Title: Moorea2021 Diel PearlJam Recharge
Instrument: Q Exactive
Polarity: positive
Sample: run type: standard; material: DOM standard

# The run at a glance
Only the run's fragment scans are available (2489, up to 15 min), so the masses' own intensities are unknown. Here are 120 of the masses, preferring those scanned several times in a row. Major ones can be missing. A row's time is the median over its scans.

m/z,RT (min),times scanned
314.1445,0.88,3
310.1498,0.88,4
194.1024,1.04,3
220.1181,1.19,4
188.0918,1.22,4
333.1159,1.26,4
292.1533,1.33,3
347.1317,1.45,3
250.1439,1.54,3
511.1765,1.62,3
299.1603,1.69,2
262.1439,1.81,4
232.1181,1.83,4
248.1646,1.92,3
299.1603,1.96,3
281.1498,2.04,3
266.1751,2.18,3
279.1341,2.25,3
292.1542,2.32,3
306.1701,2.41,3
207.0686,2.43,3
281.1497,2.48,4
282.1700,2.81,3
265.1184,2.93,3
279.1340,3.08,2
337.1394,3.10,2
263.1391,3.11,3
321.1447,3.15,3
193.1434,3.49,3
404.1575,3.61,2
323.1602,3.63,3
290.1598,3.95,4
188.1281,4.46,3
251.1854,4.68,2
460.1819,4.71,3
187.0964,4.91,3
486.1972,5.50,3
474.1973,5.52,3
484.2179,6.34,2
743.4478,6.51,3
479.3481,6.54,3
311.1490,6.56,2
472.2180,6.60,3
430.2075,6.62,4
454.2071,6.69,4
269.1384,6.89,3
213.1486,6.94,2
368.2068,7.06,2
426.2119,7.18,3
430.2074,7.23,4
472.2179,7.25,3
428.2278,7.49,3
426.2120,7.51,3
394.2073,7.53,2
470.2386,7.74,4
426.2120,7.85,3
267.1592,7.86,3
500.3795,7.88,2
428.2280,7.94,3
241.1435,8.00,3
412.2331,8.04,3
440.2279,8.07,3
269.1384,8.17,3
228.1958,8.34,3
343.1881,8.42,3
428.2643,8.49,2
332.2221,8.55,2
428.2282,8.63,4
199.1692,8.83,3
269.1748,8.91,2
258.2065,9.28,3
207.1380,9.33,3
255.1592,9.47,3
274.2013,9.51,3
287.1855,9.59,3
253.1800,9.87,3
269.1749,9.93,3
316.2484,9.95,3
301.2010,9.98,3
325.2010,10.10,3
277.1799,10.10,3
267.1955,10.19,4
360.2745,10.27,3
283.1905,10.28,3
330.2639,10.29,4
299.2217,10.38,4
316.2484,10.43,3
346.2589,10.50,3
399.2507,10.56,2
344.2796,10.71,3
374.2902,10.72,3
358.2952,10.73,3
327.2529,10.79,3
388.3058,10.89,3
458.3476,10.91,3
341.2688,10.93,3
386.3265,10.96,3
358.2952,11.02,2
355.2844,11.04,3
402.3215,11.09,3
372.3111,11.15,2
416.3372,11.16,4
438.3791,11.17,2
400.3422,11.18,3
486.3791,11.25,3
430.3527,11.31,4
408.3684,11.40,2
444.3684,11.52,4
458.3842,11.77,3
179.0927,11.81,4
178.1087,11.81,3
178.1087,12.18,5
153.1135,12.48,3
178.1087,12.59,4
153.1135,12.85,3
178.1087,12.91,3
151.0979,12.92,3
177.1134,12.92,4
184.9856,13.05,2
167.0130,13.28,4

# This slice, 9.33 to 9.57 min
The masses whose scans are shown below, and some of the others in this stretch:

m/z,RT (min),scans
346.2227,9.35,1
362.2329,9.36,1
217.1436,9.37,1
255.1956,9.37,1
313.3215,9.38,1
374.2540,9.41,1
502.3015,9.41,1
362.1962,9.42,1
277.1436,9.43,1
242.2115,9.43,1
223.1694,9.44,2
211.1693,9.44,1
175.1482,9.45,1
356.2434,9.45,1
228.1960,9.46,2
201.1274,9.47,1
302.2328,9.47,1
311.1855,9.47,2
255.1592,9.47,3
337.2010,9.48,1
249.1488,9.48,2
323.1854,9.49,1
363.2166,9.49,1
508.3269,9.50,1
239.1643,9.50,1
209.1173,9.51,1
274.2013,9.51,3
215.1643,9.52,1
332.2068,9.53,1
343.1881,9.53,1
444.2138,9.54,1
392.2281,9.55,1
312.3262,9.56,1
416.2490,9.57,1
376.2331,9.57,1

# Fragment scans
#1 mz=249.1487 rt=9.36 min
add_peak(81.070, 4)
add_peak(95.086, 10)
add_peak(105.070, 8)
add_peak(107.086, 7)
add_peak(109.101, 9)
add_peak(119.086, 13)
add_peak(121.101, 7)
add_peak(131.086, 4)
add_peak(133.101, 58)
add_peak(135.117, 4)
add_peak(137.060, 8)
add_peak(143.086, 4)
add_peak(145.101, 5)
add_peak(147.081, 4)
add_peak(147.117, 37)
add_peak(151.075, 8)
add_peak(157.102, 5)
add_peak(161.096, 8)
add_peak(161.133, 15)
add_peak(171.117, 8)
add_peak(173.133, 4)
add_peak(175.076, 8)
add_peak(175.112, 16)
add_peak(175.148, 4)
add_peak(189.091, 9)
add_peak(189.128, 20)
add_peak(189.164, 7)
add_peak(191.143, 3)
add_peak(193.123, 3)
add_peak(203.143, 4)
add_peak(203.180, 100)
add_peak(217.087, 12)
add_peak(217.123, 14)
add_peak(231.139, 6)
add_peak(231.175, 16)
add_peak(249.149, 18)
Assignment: The ion is C15H21O3+. Confidence 1.00.
Fragment ions: 95.086 = C7H11+ loss of C8H10O3; 105.070 = C8H9+ loss of C7H12O3; 107.086 = C8H11+ loss of C7H10O3; 109.101 = C8H13+ loss of C7H8O3; 119.086 = C9H11+ loss of C6H10O3; 121.101 = C9H13+ loss of C6H8O3; 133.101 = C10H13+ loss of C5H8O3; 135.117 = C10H15+ loss of C5H6O3; 137.060 = C8H9O2+ loss of C7H12O; 143.086 = C11H11+ loss of C4H10O3; 145.101 = C11H13+ loss of C4H8O3; 147.081 = C10H11O+ loss of C5H10O2; 147.117 = C11H15+ loss of C4H6O3; 151.075 = C9H11O2+ loss of C6H10O; 157.102 = C12H13+ loss of C3H8O3; 161.096 = C11H13O+ loss of C4H8O2; 161.133 = C12H17+ loss of C3H4O3; 171.117 = C13H15+ loss of C2H6O3; 173.133 = C13H17+ loss of C2H4O3; 175.076 = C11H11O2+ loss of C4H10O; 175.112 = C12H15O+ loss of C3H6O2; 175.148 = C13H19+ loss of C2H2O3; 189.091 = C12H13O2+ loss of C3H8O; 189.128 = C13H17O+ loss of C2H4O2; 203.143 = C14H19O+ loss of CH2O2; 217.123 = C14H17O2+ loss of CH4O; 249.149 = precursor

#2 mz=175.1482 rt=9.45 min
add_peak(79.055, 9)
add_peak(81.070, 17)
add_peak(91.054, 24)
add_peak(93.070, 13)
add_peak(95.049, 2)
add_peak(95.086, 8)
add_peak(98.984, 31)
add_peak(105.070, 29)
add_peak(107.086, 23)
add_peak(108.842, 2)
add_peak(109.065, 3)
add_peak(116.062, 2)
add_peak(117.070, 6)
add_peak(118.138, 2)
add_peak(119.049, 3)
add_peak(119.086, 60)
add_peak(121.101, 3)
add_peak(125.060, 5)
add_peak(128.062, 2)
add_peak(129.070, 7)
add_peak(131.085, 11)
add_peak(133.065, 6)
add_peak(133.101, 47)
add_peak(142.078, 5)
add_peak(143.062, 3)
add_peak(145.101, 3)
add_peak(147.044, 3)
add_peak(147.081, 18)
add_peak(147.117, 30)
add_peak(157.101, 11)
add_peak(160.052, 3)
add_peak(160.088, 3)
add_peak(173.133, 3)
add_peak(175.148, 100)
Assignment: The ion is C13H19+. Possibly formed in the source. Confidence 0.98.
Fragment ions: 79.055 = C6H7+ loss of C7H12; 81.070 = C6H9+ loss of C7H10; 91.054 = C7H7+ loss of C6H12; 93.070 = C7H9+ loss of C6H10; 95.086 = C7H11+ loss of C6H8; 105.070 = C8H9+ loss of C5H10; 107.086 = C8H11+ loss of C5H8; 117.070 = C9H9+ loss of C4H10; 119.086 = C9H11+ loss of C4H8; 121.101 = C9H13+ loss of C4H6; 131.085 = C10H11+ loss of C3H8; 133.101 = C10H13+ loss of C3H6; 145.101 = C11H13+ loss of C2H6; 147.117 = C11H15+ loss of C2H4; 175.148 = precursor

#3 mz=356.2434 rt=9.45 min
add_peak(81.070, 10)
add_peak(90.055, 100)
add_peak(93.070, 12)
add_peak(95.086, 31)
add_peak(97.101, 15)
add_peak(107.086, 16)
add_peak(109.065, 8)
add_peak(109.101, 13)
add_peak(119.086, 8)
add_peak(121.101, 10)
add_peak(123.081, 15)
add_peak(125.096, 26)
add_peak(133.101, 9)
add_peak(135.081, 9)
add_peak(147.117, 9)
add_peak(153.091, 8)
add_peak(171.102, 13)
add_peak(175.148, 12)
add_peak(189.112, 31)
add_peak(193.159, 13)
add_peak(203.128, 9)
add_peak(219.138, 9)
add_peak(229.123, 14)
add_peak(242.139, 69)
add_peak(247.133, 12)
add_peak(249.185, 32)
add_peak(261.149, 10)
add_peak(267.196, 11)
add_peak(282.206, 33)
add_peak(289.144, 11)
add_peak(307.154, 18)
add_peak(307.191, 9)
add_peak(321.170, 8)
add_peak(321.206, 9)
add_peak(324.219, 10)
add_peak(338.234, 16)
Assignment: C19H34NO5+; most likely C19H33NO5 as [M+H]+. No structure assigned. Confidence 0.89.
Fragment ions: 81.070 = C6H9+; 90.055 = C3H8NO2+; 93.070 = C7H9+; 95.086 = C7H11+; 97.101 = C7H13+; 107.086 = C8H11+; 109.065 = C7H9O+; 109.101 = C8H13+; 119.086 = C9H11+; 121.101 = C9H13+; 123.081 = C8H11O+; 125.096 = C8H13O+; 133.101 = C10H13+; 135.081 = C9H11O+; 147.117 = C11H15+; 153.091 = C9H13O2+; 171.102 = C9H15O3+ loss of C10H19NO2; 175.148 = C13H19+ loss of C6H15NO5; 189.112 = C9H17O4+ loss of C10H17NO; 193.159 = C13H21O+ loss of C6H13NO4; 203.128 = C10H19O4+ loss of C9H15NO; 242.139 = C12H20NO4+ loss of C7H14O; 249.185 = C16H25O2+ loss of C3H9NO3; 261.149 = C16H21O3+; 267.196 = C16H27O3+ loss of C3H7NO2; 282.206 = C16H28NO3+ loss of C3H6O2; 307.191 = C18H27O4+; 321.206 = C19H29O4+ loss of H2O + NH3

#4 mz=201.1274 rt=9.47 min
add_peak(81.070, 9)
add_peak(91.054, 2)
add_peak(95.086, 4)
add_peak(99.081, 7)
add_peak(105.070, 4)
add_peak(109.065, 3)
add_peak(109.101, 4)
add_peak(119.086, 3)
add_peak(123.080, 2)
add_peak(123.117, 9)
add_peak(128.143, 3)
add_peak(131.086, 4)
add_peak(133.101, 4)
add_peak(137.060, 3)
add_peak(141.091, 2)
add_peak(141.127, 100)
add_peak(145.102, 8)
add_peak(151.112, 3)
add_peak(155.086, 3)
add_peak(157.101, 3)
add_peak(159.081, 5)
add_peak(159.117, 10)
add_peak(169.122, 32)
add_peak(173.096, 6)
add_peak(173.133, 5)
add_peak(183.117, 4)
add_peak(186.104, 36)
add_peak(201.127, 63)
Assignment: The ion is C14H17O+.

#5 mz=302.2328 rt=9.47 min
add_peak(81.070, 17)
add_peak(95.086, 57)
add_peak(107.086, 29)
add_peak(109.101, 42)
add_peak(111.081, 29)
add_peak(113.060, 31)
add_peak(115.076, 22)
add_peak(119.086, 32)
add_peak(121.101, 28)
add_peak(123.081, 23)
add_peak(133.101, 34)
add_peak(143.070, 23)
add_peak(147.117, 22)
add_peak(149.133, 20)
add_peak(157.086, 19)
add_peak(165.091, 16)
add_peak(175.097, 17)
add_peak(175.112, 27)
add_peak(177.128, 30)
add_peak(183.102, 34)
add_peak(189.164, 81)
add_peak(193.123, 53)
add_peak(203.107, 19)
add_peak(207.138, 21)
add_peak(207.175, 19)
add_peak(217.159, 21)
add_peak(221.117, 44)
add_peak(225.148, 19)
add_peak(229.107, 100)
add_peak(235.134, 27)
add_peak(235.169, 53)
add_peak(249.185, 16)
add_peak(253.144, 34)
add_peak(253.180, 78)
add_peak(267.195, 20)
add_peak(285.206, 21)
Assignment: C16H32NO4+; most likely C16H28O4 as [M+NH4]+. No structure assigned. Confidence 0.99.
Fragment ions: 81.070 = C6H9+; 95.086 = C7H11+; 107.086 = C8H11+; 109.101 = C8H13+ loss of C8H19NO4; 111.081 = C7H11O+ loss of C9H21NO3; 113.060 = C6H9O2+ loss of C10H23NO2; 115.076 = C6H11O2+ loss of C10H21NO2; 119.086 = C9H11+; 121.101 = C9H13+; 123.081 = C8H11O+; 133.101 = C10H13+; 143.070 = C7H11O3+ loss of C9H21NO; 147.117 = C11H15+; 149.133 = C11H17+; 157.086 = C8H13O3+ loss of C8H19NO; 165.091 = C10H13O2+; 175.097 = C8H15O4+ loss of C8H17N; 189.164 = C14H21+; 207.138 = C13H19O2+; 207.175 = C14H23O+; 217.159 = C15H21O+; 225.148 = C13H21O3+; 235.169 = C15H23O2+; 249.185 = C16H25O2+ loss of 2 H2O + NH3; 253.180 = C15H25O3+; 267.195 = C16H27O3+ loss of H2O + NH3; 285.206 = C16H29O4+ loss of NH3

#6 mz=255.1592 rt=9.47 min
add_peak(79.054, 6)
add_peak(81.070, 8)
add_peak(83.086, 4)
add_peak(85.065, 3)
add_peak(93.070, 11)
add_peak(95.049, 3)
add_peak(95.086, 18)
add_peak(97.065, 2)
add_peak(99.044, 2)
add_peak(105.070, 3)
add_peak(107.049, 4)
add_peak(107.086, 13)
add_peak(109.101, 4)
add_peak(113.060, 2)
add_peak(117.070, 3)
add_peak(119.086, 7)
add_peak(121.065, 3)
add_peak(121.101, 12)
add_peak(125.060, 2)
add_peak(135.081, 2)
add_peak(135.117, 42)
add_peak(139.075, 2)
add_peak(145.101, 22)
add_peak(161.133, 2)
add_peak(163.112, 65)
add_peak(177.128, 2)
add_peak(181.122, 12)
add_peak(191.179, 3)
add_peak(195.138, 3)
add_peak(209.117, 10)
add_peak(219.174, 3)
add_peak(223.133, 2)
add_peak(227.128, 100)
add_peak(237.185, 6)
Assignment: C14H23O4+; most likely C14H22O4 as [M+H]+. No structure assigned. Confidence 0.98.
Fragment ions: 79.054 = C6H7+ loss of C8H16O4; 81.070 = C6H9+ loss of C8H14O4; 93.070 = C7H9+ loss of C7H14O4; 95.086 = C7H11+ loss of C7H12O4; 107.049 = C7H7O+ loss of C7H16O3; 107.086 = C8H11+ loss of C6H12O4; 119.086 = C9H11+ loss of C5H12O4; 121.101 = C9H13+ loss of C5H10O4; 135.117 = C10H15+ loss of C4H8O4; 145.101 = C11H13+; 163.112 = C11H15O+ loss of C3H8O3; 181.122 = C11H17O2+ loss of C3H6O2; 209.117 = C12H17O3+ loss of C2H6O; 227.128 = C12H19O4+ loss of C2H4

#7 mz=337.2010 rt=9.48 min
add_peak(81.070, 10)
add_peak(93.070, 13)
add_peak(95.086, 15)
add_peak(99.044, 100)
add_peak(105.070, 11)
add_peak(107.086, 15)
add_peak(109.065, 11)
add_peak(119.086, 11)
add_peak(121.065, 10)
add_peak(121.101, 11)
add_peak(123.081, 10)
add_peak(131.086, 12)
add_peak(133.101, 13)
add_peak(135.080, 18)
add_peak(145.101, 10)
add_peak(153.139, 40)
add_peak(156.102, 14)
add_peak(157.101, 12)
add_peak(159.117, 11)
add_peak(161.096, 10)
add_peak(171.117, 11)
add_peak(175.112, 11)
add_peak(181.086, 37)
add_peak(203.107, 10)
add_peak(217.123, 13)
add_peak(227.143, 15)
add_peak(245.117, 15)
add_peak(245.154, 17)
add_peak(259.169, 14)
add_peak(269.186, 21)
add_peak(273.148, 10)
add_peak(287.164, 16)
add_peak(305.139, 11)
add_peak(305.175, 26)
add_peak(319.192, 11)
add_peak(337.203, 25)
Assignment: Best ion formula, uncertain: C19H29O5+. Confidence 0.72.
Fragment ions: 81.070 = C6H9+; 93.070 = C7H9+; 95.086 = C7H11+; 99.044 = C5H7O2+; 105.070 = C8H9+; 107.086 = C8H11+; 109.065 = C7H9O+; 119.086 = C9H11+; 121.065 = C8H9O+; 121.101 = C9H13+; 123.081 = C8H11O+; 131.086 = C10H11+; 133.101 = C10H13+; 135.080 = C9H11O+; 145.101 = C11H13+ loss of C8H16O5; 157.101 = C12H13+ loss of C7H16O5; 159.117 = C12H15+ loss of C7H14O5; 161.096 = C11H13O+ loss of C8H16O4; 171.117 = C13H15+ loss of C6H14O5; 175.112 = C12H15O+ loss of C7H14O4; 181.086 = C10H13O3+ loss of C9H16O2; 203.107 = C13H15O2+ loss of C6H14O3; 217.123 = C14H17O2+ loss of C5H12O3; 227.143 = C16H19O+; 245.154 = C16H21O2+ loss of C3H8O3; 259.169 = C17H23O2+ loss of C2H6O3; 273.148 = C17H21O3+; 287.164 = C18H23O3+; 305.175 = C18H25O4+ loss of CH4O; 337.203 = precursor

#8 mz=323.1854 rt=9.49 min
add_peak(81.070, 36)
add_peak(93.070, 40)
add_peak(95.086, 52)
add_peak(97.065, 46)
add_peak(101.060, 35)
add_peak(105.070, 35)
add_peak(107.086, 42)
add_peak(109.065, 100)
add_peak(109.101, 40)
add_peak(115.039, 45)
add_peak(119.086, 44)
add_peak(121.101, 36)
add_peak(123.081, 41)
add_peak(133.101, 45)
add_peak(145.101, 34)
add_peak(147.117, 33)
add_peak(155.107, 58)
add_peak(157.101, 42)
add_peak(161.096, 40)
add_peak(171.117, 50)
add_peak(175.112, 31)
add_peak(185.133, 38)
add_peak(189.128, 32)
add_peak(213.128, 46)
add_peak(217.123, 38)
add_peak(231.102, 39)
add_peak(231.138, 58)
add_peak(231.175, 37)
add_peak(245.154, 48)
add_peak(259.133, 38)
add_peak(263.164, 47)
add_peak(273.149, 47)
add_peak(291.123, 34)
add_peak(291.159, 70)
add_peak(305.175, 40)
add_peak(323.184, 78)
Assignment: The ion is C18H27O5+. Confidence 0.99.
Fragment ions: 81.070 = C6H9+; 93.070 = C7H9+; 95.086 = C7H11+; 97.065 = C6H9O+; 101.060 = C5H9O2+; 105.070 = C8H9+; 107.086 = C8H11+; 109.065 = C7H9O+; 109.101 = C8H13+; 115.039 = C5H7O3+; 119.086 = C9H11+; 121.101 = C9H13+; 123.081 = C8H11O+; 133.101 = C10H13+ loss of C8H14O5; 145.101 = C11H13+ loss of C7H14O5; 147.117 = C11H15+ loss of C7H12O5; 155.107 = C9H15O2+ loss of C9H12O3; 157.101 = C12H13+ loss of C6H14O5; 161.096 = C11H13O+ loss of C7H14O4; 171.117 = C13H15+ loss of C5H12O5; 175.112 = C12H15O+ loss of C6H12O4; 185.133 = C14H17+ loss of C4H10O5; 189.128 = C13H17O+ loss of C5H10O4; 213.128 = C15H17O+; 217.123 = C14H17O2+ loss of C4H10O3; 231.138 = C15H19O2+ loss of C3H8O3; 231.175 = C16H23O+ loss of C2H4O4; 245.154 = C16H21O2+ loss of C2H6O3; 259.133 = C16H19O3+; 263.164 = C16H23O3+ loss of C2H4O2; 273.149 = C17H21O3+; 291.159 = C17H23O4+ loss of CH4O; 305.175 = C18H25O4+ loss of H2O; 323.184 = precursor

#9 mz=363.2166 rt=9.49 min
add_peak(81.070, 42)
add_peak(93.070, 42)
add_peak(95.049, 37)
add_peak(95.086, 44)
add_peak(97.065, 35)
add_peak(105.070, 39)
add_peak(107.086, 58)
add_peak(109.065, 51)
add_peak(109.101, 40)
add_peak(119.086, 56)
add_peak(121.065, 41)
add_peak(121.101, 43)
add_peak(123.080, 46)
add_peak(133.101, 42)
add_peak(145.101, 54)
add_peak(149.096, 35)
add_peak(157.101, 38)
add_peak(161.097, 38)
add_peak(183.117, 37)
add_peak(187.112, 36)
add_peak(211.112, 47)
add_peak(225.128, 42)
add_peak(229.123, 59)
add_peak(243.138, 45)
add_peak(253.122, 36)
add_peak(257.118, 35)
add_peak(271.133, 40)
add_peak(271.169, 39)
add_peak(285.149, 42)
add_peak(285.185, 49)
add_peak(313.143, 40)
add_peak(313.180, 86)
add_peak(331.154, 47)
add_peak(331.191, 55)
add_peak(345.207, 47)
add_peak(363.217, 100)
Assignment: C21H31O5+; most likely C21H30O5 as [M+H]+. No structure assigned. Confidence 0.71.
Fragment ions: 81.070 = C6H9+; 93.070 = C7H9+; 95.049 = C6H7O+; 95.086 = C7H11+; 97.065 = C6H9O+; 105.070 = C8H9+; 107.086 = C8H11+; 109.065 = C7H9O+; 109.101 = C8H13+; 119.086 = C9H11+; 121.065 = C8H9O+; 121.101 = C9H13+; 123.080 = C8H11O+; 133.101 = C10H13+; 145.101 = C11H13+; 149.096 = C10H13O+; 157.101 = C12H13+; 161.097 = C11H13O+; 183.117 = C14H15+ loss of C7H16O5; 187.112 = C13H15O+ loss of C8H16O4; 229.123 = C15H17O2+ loss of C6H14O3; 243.138 = C16H19O2+ loss of C5H12O3; 271.169 = C18H23O2+ loss of C3H8O3; 285.149 = C18H21O3+; 285.185 = C19H25O2+ loss of C2H6O3; 313.180 = C20H25O3+; 331.191 = C20H27O4+ loss of CH4O; 345.207 = C21H29O4+ loss of H2O; 363.217 = precursor

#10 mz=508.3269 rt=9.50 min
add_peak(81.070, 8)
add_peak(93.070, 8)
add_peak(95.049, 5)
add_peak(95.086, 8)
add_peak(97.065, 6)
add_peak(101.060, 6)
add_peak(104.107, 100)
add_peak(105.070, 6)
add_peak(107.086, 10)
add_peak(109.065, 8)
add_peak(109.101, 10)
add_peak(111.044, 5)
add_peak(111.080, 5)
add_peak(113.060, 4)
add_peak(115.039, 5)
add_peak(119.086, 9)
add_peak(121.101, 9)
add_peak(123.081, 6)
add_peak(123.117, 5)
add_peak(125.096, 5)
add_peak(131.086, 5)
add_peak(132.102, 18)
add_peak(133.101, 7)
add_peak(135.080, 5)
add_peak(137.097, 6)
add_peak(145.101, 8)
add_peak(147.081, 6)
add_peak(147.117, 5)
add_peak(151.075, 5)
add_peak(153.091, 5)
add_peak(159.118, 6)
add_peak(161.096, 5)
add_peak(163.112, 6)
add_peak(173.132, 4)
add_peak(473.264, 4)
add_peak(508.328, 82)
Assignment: The ion is C28H46NO7+. Confidence 0.91.
Fragment ions: 81.070 = C6H9+; 93.070 = C7H9+; 95.049 = C6H7O+; 95.086 = C7H11+; 97.065 = C6H9O+; 101.060 = C5H9O2+; 104.107 = C5H14NO+; 105.070 = C8H9+; 107.086 = C8H11+; 109.065 = C7H9O+; 109.101 = C8H13+; 111.044 = C6H7O2+; 111.080 = C7H11O+; 113.060 = C6H9O2+; 115.039 = C5H7O3+; 119.086 = C9H11+; 121.101 = C9H13+; 123.081 = C8H11O+; 123.117 = C9H15+; 125.096 = C8H13O+; 131.086 = C10H11+; 132.102 = C6H14NO2+; 133.101 = C10H13+; 135.080 = C9H11O+; 137.097 = C9H13O+; 145.101 = C11H13+; 147.081 = C10H11O+; 147.117 = C11H15+; 151.075 = C9H11O2+; 153.091 = C9H13O2+; 159.118 = C12H15+; 161.096 = C11H13O+; 163.112 = C11H15O+; 173.132 = C13H17+; 508.328 = precursor

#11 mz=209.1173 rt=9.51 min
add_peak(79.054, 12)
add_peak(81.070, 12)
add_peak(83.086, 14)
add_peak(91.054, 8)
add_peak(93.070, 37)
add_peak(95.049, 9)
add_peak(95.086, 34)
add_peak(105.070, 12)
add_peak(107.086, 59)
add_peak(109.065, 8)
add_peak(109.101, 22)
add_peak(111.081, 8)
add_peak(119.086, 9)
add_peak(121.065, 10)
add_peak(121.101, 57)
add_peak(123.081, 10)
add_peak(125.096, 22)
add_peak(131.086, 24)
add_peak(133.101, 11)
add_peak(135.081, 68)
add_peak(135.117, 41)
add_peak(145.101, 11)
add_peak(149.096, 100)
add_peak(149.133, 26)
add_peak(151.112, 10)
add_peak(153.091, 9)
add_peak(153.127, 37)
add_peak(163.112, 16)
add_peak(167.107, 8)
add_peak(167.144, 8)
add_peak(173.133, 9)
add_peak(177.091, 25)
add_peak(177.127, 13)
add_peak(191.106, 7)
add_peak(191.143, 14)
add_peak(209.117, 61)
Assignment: The ion is C12H17O3+. Confidence 1.00.
Fragment ions: 79.054 = C6H7+ loss of C6H10O3; 81.070 = C6H9+ loss of C6H8O3; 83.086 = C6H11+ loss of C6H6O3; 91.054 = C7H7+ loss of C5H10O3; 93.070 = C7H9+ loss of C5H8O3; 95.049 = C6H7O+ loss of C6H10O2; 95.086 = C7H11+ loss of C5H6O3; 105.070 = C8H9+ loss of C4H8O3; 107.086 = C8H11+ loss of C4H6O3; 109.065 = C7H9O+ loss of C5H8O2; 109.101 = C8H13+ loss of C4H4O3; 111.081 = C7H11O+ loss of C5H6O2; 119.086 = C9H11+ loss of C3H6O3; 121.065 = C8H9O+ loss of C4H8O2; 121.101 = C9H13+ loss of C3H4O3; 123.081 = C8H11O+ loss of C4H6O2; 125.096 = C8H13O+ loss of C4H4O2; 131.086 = C10H11+ loss of C2H6O3; 133.101 = C10H13+ loss of C2H4O3; 135.081 = C9H11O+ loss of C3H6O2; 135.117 = C10H15+ loss of C2H2O3; 145.101 = C11H13+ loss of CH2O2 + H2O; 149.096 = C10H13O+ loss of C2H4O2; 151.112 = C10H15O+ loss of C2H2O2; 153.091 = C9H13O2+ loss of C3H4O; 153.127 = C10H17O+ loss of C2O2; 163.112 = C11H15O+ loss of CH2O2; 167.107 = C10H15O2+ loss of C2H2O; 177.091 = C11H13O2+ loss of CH4O; 191.106 = C12H15O2+ loss of H2O; 209.117 = precursor

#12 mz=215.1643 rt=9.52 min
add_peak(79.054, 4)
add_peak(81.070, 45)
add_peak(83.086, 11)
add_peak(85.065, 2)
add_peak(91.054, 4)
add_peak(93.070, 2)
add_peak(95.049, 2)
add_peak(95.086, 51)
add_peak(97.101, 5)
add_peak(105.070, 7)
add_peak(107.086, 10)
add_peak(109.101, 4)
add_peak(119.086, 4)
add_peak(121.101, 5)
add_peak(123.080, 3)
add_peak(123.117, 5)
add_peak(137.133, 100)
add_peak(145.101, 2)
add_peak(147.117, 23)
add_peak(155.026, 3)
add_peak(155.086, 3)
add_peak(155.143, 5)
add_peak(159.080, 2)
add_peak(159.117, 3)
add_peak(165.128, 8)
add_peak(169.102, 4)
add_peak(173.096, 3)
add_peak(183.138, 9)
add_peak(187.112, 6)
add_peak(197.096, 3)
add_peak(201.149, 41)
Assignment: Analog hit: 3-hydroxy-8-undecenoic acid | CCC=CCCCCC(O)CC(=O)O | [M+H]+ | delta +14.0157 | +CH2. 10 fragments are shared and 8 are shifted. So [M+H]+ of C12H22O3. The formula is firmer than the structure.
Fragment ions: 79.054 = C6H7+; 81.070 = C6H9+ loss of C6H14O3; 83.086 = C6H11+ loss of C6H12O3; 85.065 = C5H9O+ loss of C7H14O2; 91.054 = C7H7+; 93.070 = C7H9+; 95.086 = C7H11+ loss of C5H12O3; 97.101 = C7H13+ loss of C5H10O3; 105.070 = C8H9+; 107.086 = C8H11+; 109.101 = C8H13+ loss of C4H10O3; 119.086 = C9H11+; 121.101 = C9H13+; 123.117 = C9H15+ loss of C3H8O3; 137.133 = C10H17+ loss of C2H6O3; 147.117 = C11H15+; 155.143 = C10H19O+ loss of C2H4O2; 165.128 = C11H17O+; 183.138 = C11H19O2+ loss of CH4O; 201.149 = C11H21O3+ loss of CH2

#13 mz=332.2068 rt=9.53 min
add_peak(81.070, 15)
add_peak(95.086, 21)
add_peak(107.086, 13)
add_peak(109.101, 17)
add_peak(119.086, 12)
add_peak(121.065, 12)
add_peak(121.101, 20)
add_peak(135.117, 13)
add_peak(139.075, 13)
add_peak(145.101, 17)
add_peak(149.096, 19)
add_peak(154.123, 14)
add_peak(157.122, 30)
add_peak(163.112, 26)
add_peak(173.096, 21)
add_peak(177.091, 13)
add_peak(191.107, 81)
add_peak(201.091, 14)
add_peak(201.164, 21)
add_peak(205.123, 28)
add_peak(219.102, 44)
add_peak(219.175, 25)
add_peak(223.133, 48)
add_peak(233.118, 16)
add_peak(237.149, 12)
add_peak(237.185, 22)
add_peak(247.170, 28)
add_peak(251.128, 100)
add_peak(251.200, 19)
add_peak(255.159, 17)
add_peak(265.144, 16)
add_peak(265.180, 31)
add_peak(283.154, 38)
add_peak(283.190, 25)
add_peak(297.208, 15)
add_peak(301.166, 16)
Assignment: C16H30NO6+; most likely C16H26O6 as [M+NH4]+. No structure assigned. Confidence 0.98.
Fragment ions: 81.070 = C6H9+; 95.086 = C7H11+; 107.086 = C8H11+; 109.101 = C8H13+; 119.086 = C9H11+; 121.065 = C8H9O+; 121.101 = C9H13+; 135.117 = C10H15+ loss of C6H15NO6; 139.075 = C8H11O2+ loss of C8H19NO4; 145.101 = C11H13+; 149.096 = C10H13O+; 154.123 = C9H16NO+ loss of C7H14O5; 157.122 = C9H17O2+ loss of C7H13NO4; 163.112 = C11H15O+; 173.096 = C12H13O+; 177.091 = C11H13O2+; 201.091 = C13H13O2+; 201.164 = C15H21+; 205.123 = C13H17O2+; 219.102 = C13H15O3+; 219.175 = C15H23O+; 223.133 = C13H19O3+; 233.118 = C14H17O3+; 237.149 = C14H21O3+; 237.185 = C15H25O2+ loss of CH5NO4; 251.128 = C14H19O4+; 255.159 = C14H23O4+ loss of C2H7NO2; 265.144 = C15H21O4+; 283.154 = C15H23O5+; 301.166 = C15H25O6+ loss of CH5N

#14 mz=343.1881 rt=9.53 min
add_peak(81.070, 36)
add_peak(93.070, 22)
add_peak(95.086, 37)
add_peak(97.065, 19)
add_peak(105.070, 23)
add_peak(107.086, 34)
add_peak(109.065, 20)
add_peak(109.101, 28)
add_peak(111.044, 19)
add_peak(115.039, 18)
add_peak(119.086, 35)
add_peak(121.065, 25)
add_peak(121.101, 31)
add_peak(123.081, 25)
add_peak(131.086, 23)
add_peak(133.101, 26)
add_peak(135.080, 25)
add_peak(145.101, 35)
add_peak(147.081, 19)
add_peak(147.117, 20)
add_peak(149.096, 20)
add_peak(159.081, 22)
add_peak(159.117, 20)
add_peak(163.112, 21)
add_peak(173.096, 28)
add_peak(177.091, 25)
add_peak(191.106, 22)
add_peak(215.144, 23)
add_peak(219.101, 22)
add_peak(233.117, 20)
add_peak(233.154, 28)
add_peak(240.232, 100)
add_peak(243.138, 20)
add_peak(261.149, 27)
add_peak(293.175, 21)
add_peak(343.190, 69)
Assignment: Best ion formula, uncertain: C17H23N6O2+. This spectrum alone may not be enough to confirm it. Confidence 0.62.
Chance of each structure for C17H22N6O2 [M+H]+: NC(N)=NCCCC1NC(=O)C(Cc2c[nH]c3ccccc23)NC1=O: 0.30; something else: 0.70
Fragment ions: 81.070 = C6H9+; 93.070 = C7H9+; 95.086 = C7H11+; 97.065 = C6H9O+; 105.070 = C8H9+; 107.086 = C8H11+; 109.065 = C7H9O+; 109.101 = C8H13+; 111.044 = C6H7O2+; 119.086 = C9H11+; 121.065 = C8H9O+; 121.101 = C9H13+; 123.081 = C8H11O+; 131.086 = C10H11+; 133.101 = C10H13+; 135.080 = C9H11O+; 145.101 = C11H13+ loss of C6H10N6O2; 147.081 = C10H11O+ loss of C7H12N6O; 147.117 = C11H15+ loss of C6H8N6O2; 149.096 = C10H13O+ loss of C7H10N6O; 159.081 = C11H11O+ loss of C6H12N6O; 159.117 = C12H15+ loss of C5H8N6O2; 163.112 = C11H15O+ loss of C6H8N6O; 173.096 = C12H13O+ loss of C5H10N6O; 177.091 = C11H13O2+ loss of C6H10N6; 191.106 = C12H15O2+ loss of C5H8N6; 219.101 = C11H13N3O2+•; 233.117 = C12H15N3O2+•; 343.190 = precursor

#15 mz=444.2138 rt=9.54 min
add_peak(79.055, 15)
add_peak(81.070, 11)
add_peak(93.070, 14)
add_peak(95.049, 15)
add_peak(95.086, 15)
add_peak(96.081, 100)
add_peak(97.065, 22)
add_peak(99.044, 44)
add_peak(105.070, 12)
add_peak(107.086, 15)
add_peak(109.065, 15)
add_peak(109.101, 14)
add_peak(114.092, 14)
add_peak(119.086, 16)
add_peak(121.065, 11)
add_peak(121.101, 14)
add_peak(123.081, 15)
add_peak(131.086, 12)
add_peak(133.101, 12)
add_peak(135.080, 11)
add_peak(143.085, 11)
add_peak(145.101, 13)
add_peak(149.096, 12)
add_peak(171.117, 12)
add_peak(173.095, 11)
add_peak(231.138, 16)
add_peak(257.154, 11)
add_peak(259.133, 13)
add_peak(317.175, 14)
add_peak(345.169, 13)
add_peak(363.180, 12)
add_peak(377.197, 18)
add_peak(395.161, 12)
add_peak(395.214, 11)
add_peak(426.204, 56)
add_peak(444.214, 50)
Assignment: Formula candidates: C21H35NO7P+, score 0.71; C23H30N3O6+, score 0.16. Top candidate: [M+H]+ of C21H34NO7P. If C21H35NO7P+: fragments: 426.204 C21H33NO6P+, 395.161 C20H28O6P+, 317.175 C19H25O4+, 259.133 C16H19O3+, 257.154 C17H21O2+, 231.138 C15H19O2+, 173.095 C12H13O+, 171.117 C13H15+, 149.096 C10H13O+, 145.101 C11H13+, 143.085 C11H11+, 135.080 C9H11O+, 133.101 C10H13+, 131.086 C10H11+, 123.081 C8H11O+, 121.101 C9H13+, 121.065 C8H9O+, 119.086 C9H11+, 114.092 C6H12NO+, 109.101 C8H13+, 109.065 C7H9O+, 107.086 C8H11+, 105.070 C8H9+, 99.044 C5H7O2+, 97.065 C6H9O+, 96.081 C6H10N+, 95.086 C7H11+, 95.049 C6H7O+, 93.070 C7H9+, 81.070 C6H9+, 79.055 C6H7+. Mass differences fit H2O to 426.204.

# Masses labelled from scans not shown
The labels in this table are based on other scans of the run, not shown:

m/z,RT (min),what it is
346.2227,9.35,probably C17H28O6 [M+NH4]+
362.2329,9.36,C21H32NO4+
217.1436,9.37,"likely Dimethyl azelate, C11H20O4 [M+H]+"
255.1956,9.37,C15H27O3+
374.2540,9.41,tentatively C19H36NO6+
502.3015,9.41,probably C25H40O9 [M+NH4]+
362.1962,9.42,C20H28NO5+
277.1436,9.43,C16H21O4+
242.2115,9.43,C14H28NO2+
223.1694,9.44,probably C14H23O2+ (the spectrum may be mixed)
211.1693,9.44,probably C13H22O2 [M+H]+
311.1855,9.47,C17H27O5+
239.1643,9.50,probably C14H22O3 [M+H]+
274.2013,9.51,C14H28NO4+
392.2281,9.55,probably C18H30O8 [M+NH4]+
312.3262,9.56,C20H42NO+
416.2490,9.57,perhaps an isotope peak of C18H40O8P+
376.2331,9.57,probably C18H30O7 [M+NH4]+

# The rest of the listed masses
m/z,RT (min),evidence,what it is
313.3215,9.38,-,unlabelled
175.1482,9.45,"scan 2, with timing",probably [M+H-2H2O]+ of the molecule that gives 211.1693 (C13H22O2)
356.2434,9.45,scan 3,probably C19H33NO5 [M+H]+
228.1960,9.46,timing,probably [M+NH4]+ of the molecule that gives 211.1693 (C13H22O2)
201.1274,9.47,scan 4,probably C14H17O+
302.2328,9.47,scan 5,probably C16H28O4 [M+NH4]+
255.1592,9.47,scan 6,probably C14H22O4 [M+H]+
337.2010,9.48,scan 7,tentatively C19H29O5+
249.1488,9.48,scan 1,C15H21O3+
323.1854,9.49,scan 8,C18H27O5+
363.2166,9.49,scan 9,probably C21H30O5 [M+H]+
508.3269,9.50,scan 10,C28H46NO7+
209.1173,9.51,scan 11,C12H17O3+
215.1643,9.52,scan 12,probably C12H22O3 [M+H]+
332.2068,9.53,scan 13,probably C16H26O6 [M+NH4]+
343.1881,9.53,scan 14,tentatively C17H23N6O2+
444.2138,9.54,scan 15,unlabelled

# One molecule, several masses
- At 9.44 min, 3 masses probably come from one molecule, C13H22O2: 211.1693 [M+H]+, 228.1960 [M+NH4]+ and 175.1482 [M+H-2H2O]+.